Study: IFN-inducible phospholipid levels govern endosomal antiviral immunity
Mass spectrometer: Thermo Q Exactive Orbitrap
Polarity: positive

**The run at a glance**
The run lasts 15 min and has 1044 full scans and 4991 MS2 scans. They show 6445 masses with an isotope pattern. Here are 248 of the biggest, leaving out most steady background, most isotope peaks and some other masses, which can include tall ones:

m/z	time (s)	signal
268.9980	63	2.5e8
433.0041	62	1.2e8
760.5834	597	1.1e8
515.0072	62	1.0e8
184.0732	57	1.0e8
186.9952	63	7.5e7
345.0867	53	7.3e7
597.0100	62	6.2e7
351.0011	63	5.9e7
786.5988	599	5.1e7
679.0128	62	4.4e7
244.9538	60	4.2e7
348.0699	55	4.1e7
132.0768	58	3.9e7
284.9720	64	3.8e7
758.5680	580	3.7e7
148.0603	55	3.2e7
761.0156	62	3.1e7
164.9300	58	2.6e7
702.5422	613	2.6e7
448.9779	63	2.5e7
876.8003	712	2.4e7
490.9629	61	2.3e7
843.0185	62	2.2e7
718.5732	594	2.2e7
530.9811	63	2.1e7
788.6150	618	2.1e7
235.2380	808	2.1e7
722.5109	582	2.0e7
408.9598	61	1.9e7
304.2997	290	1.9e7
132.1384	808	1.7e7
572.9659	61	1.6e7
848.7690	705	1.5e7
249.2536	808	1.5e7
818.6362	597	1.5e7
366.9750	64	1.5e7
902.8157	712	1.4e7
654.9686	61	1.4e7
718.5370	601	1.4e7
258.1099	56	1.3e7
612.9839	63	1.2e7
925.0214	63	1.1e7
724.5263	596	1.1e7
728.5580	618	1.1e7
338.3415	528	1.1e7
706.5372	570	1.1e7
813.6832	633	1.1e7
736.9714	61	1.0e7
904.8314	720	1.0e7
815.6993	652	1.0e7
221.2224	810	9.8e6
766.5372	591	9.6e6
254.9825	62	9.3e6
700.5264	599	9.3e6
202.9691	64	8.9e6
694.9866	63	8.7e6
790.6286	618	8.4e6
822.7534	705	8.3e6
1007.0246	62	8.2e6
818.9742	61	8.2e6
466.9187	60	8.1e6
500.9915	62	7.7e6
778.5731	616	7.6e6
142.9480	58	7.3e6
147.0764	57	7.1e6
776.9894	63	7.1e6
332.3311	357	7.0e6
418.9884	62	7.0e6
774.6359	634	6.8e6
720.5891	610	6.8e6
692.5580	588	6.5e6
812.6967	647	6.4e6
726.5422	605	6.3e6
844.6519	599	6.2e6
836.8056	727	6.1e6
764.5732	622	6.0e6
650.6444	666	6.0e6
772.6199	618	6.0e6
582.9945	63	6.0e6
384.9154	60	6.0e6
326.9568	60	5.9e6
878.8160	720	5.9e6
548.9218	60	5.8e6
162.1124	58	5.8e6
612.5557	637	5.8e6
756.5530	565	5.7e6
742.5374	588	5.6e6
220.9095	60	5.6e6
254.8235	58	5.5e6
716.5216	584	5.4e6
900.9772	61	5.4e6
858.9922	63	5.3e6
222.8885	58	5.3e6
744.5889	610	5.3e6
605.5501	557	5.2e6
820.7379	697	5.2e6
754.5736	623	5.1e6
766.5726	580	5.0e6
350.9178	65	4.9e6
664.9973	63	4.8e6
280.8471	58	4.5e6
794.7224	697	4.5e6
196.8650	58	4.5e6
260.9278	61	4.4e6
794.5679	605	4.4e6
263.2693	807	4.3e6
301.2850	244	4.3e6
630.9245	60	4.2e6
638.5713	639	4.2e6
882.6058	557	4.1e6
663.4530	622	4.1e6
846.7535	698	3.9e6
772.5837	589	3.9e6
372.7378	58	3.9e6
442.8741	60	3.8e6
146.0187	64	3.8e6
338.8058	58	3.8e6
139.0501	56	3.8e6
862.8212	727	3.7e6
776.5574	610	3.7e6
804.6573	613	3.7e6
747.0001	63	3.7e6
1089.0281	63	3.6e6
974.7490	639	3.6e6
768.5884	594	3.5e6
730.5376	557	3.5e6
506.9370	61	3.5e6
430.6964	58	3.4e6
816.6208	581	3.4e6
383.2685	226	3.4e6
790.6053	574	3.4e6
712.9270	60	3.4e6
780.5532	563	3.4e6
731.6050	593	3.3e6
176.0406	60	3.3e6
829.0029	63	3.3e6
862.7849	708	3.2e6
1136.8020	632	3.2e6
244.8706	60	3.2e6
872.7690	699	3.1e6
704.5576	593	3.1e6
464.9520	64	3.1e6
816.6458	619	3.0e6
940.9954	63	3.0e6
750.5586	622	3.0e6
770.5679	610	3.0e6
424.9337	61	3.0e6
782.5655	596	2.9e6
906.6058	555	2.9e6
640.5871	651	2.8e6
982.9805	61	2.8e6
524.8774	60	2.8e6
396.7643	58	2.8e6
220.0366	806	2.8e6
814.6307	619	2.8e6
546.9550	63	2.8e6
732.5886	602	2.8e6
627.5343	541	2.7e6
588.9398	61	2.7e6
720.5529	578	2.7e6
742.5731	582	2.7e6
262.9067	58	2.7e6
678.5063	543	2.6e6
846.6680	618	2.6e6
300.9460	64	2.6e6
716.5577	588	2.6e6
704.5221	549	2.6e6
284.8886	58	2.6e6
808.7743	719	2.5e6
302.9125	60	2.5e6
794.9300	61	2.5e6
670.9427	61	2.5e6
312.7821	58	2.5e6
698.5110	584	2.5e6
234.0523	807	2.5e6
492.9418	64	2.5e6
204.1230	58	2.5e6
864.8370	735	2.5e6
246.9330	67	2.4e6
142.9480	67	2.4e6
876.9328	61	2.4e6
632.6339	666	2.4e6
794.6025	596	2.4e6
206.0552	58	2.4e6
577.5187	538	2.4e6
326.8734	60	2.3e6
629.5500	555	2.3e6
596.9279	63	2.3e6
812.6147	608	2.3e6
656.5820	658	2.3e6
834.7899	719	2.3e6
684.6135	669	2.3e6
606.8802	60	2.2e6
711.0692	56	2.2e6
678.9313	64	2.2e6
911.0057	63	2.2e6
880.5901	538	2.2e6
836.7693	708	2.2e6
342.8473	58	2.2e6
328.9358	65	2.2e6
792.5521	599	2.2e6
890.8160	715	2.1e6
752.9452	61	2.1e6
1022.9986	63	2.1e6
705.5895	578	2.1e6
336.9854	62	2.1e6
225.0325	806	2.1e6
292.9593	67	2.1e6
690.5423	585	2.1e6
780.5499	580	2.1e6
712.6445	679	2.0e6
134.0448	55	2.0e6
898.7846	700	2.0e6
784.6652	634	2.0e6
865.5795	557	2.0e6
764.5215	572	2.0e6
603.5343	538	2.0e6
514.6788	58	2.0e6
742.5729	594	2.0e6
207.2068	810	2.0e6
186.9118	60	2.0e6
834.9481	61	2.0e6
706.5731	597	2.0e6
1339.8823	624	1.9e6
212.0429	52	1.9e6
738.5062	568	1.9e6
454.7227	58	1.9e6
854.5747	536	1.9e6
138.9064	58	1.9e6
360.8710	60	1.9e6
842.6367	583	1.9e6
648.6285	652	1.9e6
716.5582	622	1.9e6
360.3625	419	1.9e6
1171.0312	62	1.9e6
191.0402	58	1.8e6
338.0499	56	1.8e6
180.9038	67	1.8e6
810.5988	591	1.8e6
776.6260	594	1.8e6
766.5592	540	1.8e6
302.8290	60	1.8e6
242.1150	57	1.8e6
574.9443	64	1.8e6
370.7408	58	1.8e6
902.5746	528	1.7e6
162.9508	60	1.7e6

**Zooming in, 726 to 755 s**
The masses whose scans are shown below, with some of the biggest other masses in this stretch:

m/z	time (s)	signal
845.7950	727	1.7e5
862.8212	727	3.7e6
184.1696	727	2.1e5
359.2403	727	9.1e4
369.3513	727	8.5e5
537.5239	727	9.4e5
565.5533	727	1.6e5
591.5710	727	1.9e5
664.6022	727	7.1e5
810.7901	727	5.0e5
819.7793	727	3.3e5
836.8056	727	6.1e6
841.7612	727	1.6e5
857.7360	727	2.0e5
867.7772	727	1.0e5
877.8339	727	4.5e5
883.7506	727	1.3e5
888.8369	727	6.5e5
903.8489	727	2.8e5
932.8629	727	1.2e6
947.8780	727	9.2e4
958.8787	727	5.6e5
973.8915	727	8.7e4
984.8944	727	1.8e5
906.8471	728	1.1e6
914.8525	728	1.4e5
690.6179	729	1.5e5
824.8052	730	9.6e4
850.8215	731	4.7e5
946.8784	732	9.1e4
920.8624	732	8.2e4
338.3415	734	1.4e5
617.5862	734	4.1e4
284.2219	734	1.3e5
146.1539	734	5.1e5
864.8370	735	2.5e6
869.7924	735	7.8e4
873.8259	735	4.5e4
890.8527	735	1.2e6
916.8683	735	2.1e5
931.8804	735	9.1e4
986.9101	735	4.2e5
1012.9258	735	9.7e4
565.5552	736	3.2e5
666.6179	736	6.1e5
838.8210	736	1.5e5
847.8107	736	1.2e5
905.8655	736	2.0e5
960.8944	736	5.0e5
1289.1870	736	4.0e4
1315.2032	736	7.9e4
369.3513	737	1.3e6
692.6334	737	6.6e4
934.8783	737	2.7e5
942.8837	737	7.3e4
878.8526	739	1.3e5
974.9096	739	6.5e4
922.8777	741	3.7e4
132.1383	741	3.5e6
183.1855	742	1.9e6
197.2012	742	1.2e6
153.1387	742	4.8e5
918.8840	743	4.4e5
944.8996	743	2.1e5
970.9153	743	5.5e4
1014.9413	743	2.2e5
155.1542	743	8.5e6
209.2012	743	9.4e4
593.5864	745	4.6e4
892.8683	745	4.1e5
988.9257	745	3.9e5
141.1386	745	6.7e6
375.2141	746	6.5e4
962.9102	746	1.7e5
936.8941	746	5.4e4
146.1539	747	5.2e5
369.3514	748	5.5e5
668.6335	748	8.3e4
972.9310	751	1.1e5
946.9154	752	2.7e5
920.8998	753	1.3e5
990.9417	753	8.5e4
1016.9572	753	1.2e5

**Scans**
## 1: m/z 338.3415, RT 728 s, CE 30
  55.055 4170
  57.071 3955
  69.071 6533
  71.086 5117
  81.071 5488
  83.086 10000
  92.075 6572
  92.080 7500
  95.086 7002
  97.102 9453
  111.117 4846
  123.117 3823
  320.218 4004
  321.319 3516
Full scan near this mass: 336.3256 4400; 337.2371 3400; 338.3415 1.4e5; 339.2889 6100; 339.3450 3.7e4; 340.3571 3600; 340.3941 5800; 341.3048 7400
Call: Composition C22H44NO+; not identified further. Estimated probability 0.99.

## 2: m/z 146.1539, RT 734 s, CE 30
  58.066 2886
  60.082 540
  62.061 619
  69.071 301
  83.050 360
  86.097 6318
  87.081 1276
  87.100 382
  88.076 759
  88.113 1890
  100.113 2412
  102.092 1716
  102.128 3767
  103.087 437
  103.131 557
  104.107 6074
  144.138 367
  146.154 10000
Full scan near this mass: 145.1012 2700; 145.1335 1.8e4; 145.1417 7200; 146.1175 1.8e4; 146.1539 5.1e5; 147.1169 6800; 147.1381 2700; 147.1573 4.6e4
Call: Composition C8H20NO+; not identified further. Estimated probability 0.93.

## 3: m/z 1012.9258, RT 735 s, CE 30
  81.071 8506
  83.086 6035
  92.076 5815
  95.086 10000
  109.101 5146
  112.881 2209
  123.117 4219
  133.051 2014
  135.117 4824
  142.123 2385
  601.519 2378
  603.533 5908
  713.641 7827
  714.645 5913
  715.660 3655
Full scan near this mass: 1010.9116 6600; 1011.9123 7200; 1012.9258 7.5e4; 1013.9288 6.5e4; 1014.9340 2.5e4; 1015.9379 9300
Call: Composition C65H122NO6+; not identified further. Estimated probability 1.00.

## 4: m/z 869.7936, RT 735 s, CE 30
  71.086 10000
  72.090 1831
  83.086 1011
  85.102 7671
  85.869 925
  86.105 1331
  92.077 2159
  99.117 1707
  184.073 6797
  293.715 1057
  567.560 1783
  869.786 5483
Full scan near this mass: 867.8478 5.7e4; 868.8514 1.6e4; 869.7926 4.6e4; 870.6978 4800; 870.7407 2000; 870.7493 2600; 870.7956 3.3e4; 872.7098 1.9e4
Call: Fragments with one fitting formula: 99.117 C7H15+, 85.102 C6H13+, 83.086 C6H11+. No confident formula. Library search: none.

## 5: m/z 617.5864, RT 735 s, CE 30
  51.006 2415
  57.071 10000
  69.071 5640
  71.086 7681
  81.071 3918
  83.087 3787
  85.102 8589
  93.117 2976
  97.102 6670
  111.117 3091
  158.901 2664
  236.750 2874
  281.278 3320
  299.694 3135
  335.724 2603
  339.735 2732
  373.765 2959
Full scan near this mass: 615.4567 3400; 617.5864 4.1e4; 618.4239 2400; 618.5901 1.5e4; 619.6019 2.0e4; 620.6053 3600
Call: Tentative composition C41H77O3+. Estimated probability 0.62.
Structure candidates for C41H76O3 [M+H]+, most likely first:
  CC(C)CCCCCCCCCCCCCCCOCC(CO)OCCCCCCCCC1CCC2C(C1)C1C3CCC3C21 (in silico) 0.04
  CC(C)CCCCCCCCCCCCCCCOCC(CO)OCCCCCCCCC1CCC2C3C=CCCC3C2C1 (in silico) 0.03
  CCCCCCCCCCCCCCCCCCOCC(CO)OCCCCCCCCC1CCC2C(C1)C1C3CCC3C21 (in silico) 0.03
  not listed 0.90

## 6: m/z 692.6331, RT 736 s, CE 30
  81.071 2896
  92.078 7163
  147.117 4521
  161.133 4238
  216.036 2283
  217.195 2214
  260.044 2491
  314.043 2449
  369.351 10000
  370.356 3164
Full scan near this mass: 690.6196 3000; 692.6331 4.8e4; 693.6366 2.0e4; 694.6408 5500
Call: cholesteryl ester; CE 20:3; C47H78O2; [M+NH4]+.

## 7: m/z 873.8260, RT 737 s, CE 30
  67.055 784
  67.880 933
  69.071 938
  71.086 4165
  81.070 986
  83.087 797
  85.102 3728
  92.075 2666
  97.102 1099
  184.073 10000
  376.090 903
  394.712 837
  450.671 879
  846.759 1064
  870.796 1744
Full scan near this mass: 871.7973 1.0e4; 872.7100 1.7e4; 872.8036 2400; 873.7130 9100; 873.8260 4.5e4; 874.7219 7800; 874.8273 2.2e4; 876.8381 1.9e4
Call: Fragments with one fitting formula: 97.102 C7H13+, 85.102 C6H13+, 81.070 C6H9+, 71.086 C5H11+, 69.071 C5H9+. No confident formula. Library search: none.

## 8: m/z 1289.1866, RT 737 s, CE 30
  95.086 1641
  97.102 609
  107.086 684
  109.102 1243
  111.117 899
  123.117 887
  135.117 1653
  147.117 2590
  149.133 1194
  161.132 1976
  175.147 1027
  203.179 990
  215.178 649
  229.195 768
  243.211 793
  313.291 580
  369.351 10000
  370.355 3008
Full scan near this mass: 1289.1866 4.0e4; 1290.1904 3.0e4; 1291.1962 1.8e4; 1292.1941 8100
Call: Fragments with one fitting formula: 149.133 C11H17+, 147.117 C11H15+, 135.117 C10H15+, 109.102 C8H13+, 95.086 C7H11+. No confident formula. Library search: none.

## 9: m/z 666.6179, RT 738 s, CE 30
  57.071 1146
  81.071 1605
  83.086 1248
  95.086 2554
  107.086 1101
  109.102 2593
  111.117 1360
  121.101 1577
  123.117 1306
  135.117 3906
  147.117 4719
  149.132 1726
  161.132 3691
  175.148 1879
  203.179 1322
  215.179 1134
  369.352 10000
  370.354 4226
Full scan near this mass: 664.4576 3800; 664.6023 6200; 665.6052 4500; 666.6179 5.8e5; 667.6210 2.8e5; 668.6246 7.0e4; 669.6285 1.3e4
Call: CE 18:2, C45H76O2, [M+NH4]+; cholesteryl ester by its class-specific fragments. Double-bond position and branching are not determined.

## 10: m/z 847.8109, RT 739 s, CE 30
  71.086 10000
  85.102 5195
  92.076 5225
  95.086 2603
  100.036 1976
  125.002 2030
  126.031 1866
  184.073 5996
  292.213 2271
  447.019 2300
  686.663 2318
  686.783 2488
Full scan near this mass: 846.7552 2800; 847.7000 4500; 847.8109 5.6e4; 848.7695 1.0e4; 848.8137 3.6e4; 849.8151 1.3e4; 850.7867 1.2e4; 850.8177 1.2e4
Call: Fragments with one fitting formula: 95.086 C7H11+, 85.102 C6H13+, 71.086 C5H11+. No confident formula. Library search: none.

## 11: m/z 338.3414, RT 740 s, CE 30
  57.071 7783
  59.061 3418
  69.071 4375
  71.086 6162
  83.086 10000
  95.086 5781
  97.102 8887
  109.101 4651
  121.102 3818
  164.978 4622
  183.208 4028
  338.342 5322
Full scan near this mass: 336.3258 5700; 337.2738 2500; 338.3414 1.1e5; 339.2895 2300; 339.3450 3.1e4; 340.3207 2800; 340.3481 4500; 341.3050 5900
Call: Composition C22H44NO+; not identified further. Estimated probability 1.00.

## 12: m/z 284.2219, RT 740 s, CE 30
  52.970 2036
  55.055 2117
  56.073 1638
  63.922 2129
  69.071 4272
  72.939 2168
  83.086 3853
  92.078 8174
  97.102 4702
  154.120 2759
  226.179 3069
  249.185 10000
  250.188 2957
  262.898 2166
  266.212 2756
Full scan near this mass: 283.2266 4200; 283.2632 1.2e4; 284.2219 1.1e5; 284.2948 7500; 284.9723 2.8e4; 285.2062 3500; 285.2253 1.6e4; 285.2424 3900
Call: Composition C16H30NO3+; not identified further. Estimated probability 0.95.

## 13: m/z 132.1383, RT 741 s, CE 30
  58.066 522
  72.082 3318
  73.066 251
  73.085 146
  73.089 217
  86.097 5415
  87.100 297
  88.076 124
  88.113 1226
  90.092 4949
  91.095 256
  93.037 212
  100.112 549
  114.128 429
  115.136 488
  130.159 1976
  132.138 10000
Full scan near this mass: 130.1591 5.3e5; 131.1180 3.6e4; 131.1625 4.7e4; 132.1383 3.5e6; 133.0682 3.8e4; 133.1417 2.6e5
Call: Assigned ions: 90.092 C4H12NO+, 86.097 C5H12N+, 72.082 C4H10N+. Composition C7H18NO+; not identified further. Estimated probability 0.99.

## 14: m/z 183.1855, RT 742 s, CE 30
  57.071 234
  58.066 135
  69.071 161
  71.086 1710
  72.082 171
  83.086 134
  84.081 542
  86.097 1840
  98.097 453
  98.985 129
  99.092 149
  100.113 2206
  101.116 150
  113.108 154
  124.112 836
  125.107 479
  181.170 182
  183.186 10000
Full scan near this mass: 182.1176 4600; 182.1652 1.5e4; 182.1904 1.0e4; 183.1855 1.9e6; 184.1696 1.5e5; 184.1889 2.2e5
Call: Composition C11H23N2+; not identified further. Estimated probability 0.99.

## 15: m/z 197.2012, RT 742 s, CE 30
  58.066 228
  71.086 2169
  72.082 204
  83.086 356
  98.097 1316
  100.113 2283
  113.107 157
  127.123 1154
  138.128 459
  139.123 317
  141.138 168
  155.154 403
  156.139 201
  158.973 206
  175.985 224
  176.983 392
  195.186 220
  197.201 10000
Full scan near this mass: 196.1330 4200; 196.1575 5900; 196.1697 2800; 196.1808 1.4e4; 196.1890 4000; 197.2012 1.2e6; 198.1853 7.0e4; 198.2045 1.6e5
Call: Peaks explained: 100.113 C6H14N+, 71.086 C5H11+. Ion C12H25N2+, likely [M+H]+ of C12H24N2; structure open. Estimated probability 0.80.

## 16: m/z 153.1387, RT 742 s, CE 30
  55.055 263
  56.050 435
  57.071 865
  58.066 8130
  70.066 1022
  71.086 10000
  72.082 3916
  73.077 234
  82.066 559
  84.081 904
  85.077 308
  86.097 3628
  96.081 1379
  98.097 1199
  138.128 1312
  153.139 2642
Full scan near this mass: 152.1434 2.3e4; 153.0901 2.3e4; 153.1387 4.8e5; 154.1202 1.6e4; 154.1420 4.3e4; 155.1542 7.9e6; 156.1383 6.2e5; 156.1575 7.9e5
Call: Composition C9H17N2+; not identified further. Estimated probability 0.99.

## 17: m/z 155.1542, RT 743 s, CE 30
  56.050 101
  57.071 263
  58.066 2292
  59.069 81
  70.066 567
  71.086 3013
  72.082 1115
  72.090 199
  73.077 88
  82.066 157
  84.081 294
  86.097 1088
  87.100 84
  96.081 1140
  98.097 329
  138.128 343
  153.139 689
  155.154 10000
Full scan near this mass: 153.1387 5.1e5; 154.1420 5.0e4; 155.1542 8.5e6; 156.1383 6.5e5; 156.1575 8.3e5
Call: Composition C9H19N2+; not identified further. Estimated probability 0.98.

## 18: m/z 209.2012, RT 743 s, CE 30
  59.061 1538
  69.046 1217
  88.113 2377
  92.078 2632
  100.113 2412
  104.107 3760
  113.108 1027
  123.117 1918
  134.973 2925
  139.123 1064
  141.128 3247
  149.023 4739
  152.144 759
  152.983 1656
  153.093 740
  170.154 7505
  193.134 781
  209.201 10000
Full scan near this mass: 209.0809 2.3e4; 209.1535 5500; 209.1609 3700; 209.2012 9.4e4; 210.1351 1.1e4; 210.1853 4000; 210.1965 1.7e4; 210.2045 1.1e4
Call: Tentative composition C13H25N2+. The call may need more than this one scan. Some main peaks are unassigned, so the spectrum may be mixed.

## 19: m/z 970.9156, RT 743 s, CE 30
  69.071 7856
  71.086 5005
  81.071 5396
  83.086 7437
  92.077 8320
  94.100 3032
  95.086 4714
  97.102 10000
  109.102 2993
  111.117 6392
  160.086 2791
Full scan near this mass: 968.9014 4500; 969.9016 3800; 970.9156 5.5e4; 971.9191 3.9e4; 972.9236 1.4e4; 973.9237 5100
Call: Ion C63H120NO5+, likely [M+NH4]+ of C63H116O5; structure open. Estimated probability 0.76.

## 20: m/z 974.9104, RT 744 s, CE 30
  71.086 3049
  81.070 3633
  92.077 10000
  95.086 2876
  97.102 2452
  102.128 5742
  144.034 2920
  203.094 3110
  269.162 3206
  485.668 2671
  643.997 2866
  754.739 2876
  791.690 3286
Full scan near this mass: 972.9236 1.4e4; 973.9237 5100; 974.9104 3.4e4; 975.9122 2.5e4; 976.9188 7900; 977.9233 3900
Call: Tentative composition C62H120NO6+.

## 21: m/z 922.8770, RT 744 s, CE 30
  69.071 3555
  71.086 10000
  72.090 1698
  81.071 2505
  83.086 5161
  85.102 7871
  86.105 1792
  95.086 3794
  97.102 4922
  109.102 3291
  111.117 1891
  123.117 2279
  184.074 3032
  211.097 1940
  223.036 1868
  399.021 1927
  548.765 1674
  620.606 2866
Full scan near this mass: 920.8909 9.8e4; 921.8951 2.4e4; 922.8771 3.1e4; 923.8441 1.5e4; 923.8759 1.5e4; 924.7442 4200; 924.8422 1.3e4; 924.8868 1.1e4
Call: Fragments with one fitting formula: 97.102 C7H13+, 95.086 C7H11+, 85.102 C6H13+, 83.086 C6H11+, 69.071 C5H9+. No confident formula. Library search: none.

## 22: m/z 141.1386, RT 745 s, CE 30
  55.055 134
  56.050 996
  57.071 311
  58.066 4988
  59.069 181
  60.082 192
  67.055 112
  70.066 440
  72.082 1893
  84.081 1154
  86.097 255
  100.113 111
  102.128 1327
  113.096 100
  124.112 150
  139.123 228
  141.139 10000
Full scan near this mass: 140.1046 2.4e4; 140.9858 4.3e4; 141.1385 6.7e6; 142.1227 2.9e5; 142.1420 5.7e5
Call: Ion C8H17N2+, likely [M+H]+ of C8H16N2; structure open. Estimated probability 0.72.

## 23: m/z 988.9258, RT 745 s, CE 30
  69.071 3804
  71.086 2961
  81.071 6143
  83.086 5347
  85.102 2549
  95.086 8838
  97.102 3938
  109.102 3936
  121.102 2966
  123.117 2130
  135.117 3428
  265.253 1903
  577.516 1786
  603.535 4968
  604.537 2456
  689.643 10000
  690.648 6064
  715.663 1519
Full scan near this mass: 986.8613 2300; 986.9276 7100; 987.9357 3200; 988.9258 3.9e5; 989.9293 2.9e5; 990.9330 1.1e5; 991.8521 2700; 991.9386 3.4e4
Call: triacylglycerol; TG 60:2; C63H118O6; [M+NH4]+.

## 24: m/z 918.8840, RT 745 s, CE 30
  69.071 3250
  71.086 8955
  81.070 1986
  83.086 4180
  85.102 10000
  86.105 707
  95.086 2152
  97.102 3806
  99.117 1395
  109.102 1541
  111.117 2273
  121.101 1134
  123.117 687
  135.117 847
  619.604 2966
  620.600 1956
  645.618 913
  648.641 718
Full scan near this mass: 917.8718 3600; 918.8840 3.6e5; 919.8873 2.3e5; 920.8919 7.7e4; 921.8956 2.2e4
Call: Tentative composition C59H116NO5+.

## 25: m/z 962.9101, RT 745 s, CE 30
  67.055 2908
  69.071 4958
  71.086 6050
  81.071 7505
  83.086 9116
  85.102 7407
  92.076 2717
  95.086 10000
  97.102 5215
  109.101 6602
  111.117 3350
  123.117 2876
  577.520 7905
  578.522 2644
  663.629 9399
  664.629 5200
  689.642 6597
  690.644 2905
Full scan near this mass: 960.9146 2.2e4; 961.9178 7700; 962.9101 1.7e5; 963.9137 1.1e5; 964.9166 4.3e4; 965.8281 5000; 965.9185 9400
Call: Fragment formulas: 663.629 C43H83O4+, 577.520 C37H69O4+, 95.086 C7H11+, 83.086 C6H11+. Composition C61H120NO6+; not identified further. Estimated probability 0.99. Class: Glycerolipids.

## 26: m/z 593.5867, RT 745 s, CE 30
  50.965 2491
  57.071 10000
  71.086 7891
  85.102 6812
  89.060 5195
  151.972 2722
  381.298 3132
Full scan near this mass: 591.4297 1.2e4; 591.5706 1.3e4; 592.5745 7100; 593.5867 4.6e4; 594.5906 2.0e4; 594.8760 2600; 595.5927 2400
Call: Fragments: 85.102 C6H13+, 71.086 C5H11+, 57.071 C4H9+. Tentative composition C39H77O3+. Estimated probability 0.51.

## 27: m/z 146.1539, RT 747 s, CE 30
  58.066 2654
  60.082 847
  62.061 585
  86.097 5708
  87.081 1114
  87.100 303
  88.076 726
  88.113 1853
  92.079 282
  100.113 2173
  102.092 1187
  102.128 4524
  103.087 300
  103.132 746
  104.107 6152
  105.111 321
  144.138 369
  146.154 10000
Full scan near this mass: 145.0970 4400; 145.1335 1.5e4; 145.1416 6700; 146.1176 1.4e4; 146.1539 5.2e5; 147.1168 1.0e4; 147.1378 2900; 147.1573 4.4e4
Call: Composition C8H20NO+; not identified further. Estimated probability 0.93.

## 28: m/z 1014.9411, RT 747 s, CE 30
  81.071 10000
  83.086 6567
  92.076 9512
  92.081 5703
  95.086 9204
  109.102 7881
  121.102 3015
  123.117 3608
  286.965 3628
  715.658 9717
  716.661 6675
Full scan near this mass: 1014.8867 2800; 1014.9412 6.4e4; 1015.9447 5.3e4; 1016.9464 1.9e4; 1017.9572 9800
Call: Assigned ions: 123.117 C9H15+, 121.102 C9H13+, 109.102 C8H13+, 95.086 C7H11+, 83.086 C6H11+, 81.071 C6H9+. Ion C65H124NO6+, likely [M+NH4]+ of C65H120O6; structure open. Estimated probability 0.93.

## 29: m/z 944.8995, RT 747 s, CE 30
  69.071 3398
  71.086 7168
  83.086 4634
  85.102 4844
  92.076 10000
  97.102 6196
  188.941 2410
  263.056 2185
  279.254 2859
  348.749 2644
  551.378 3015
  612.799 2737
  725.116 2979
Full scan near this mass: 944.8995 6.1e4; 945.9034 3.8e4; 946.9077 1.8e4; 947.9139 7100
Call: Tentative composition C61H118NO5+.

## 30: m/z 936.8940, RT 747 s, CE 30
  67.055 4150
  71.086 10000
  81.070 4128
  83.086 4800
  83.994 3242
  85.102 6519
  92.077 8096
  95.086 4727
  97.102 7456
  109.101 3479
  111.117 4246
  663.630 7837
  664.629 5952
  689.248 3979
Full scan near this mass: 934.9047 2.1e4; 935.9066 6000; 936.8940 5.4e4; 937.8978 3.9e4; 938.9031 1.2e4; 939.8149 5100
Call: Fragment formulas: 663.630 C43H83O4+, 71.086 C5H11+. Tentative composition C59H118NO6+.

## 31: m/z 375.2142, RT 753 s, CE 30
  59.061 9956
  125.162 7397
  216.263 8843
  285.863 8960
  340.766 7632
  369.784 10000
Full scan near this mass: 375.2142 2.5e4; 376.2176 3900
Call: Composition C17H36KO6+; not identified further. This ion alone may not settle the call. Some main peaks are unassigned, so the spectrum may be mixed.

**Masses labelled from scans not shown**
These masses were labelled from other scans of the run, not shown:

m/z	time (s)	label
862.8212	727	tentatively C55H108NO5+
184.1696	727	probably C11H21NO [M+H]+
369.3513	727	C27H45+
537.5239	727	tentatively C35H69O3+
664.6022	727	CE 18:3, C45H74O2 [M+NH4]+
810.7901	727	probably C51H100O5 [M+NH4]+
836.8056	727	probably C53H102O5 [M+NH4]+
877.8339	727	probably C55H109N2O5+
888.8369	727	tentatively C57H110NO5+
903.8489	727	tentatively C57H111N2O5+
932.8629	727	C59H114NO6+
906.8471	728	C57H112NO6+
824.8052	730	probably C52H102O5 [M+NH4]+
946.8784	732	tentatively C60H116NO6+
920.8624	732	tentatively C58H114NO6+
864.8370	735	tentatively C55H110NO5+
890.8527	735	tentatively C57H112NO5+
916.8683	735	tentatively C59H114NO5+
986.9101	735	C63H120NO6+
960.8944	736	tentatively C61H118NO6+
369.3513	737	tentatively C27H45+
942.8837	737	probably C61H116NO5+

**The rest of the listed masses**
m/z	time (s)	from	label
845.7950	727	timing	probably [M+H]+ of the molecule that gives 862.8212 (tentatively C55H104O5)
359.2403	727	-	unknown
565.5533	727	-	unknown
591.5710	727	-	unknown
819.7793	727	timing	probably [M+H]+ of the molecule that gives 836.8056 (C53H102O5)
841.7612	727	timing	probably [M+Na]+ of the molecule that gives 836.8056 (C53H102O5)
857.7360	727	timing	probably [M+K]+ of the molecule that gives 836.8056 (C53H102O5)
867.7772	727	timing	probably [M+Na]+ of the molecule that gives 862.8212 (tentatively C55H104O5)
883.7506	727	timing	probably [M+K]+ of the molecule that gives 862.8212 (tentatively C55H104O5)
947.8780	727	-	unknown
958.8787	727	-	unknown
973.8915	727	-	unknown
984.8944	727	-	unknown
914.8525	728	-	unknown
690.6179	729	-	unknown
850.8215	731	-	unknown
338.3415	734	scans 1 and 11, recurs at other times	C22H44NO+ (perhaps background, or a peak's tail)
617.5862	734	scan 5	tentatively C41H77O3+
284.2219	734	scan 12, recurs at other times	C16H30NO3+ (perhaps background, or a peak's tail)
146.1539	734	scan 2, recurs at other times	C8H20NO+ (perhaps background, or a peak's tail)
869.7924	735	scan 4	unknown
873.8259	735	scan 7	unknown
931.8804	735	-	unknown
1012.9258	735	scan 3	C65H122NO6+
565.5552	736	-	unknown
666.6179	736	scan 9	CE 18:2, C45H76O2 [M+NH4]+
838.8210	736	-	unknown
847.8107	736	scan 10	unknown
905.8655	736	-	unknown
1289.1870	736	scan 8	unknown
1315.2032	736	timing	probably [2M+NH4]+ of the molecule that gives 666.6179 (CE 18:2)
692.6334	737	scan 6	CE 20:3, C47H78O2 [M+NH4]+
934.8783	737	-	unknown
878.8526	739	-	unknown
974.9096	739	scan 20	tentatively C62H120NO6+
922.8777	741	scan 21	unknown
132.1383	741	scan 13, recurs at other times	C7H18NO+ (perhaps background, or a peak's tail)
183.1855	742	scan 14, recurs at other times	C11H23N2+ (perhaps background, or a peak's tail)
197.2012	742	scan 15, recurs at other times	probably C12H24N2 [M+H]+ (perhaps background, or a peak's tail)
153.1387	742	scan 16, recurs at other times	C9H17N2+ (perhaps background, or a peak's tail)
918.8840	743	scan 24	tentatively C59H116NO5+
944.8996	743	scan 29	tentatively C61H118NO5+
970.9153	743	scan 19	probably C63H116O5 [M+NH4]+
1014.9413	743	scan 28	probably C65H120O6 [M+NH4]+
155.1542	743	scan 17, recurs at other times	C9H19N2+ (perhaps background, or a peak's tail)
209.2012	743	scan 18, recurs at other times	tentatively C13H25N2+ (the spectrum may be mixed) (perhaps background, or a peak's tail)
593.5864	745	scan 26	tentatively C39H77O3+
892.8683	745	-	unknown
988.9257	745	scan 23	TG 60:2, C63H118O6 [M+NH4]+
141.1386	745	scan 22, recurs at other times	probably C8H16N2 [M+H]+ (perhaps background, or a peak's tail)
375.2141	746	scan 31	probably C17H36KO6+ (the spectrum may be mixed)
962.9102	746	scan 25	C61H120NO6+
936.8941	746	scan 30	tentatively C59H118NO6+
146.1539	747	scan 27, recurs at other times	C8H20NO+ (perhaps background, or a peak's tail)
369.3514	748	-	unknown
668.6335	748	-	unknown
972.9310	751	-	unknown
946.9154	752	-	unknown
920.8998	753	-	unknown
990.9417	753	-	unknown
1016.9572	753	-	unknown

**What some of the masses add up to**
- At 727 s, 4 masses probably come from one molecule, C55H104O5: 862.8212 [M+NH4]+, 845.7950 [M+H]+, 867.7772 [M+Na]+ and 883.7506 [M+K]+.
- At 727 s, 4 masses probably come from one molecule, C53H102O5: 836.8056 [M+NH4]+, 819.7793 [M+H]+, 841.7612 [M+Na]+ and 857.7360 [M+K]+.
- At 736 s, 2 masses probably come from one molecule, CE 18:2 (C45H76O2): 666.6179 [M+NH4]+ and 1315.2032 [2M+NH4]+.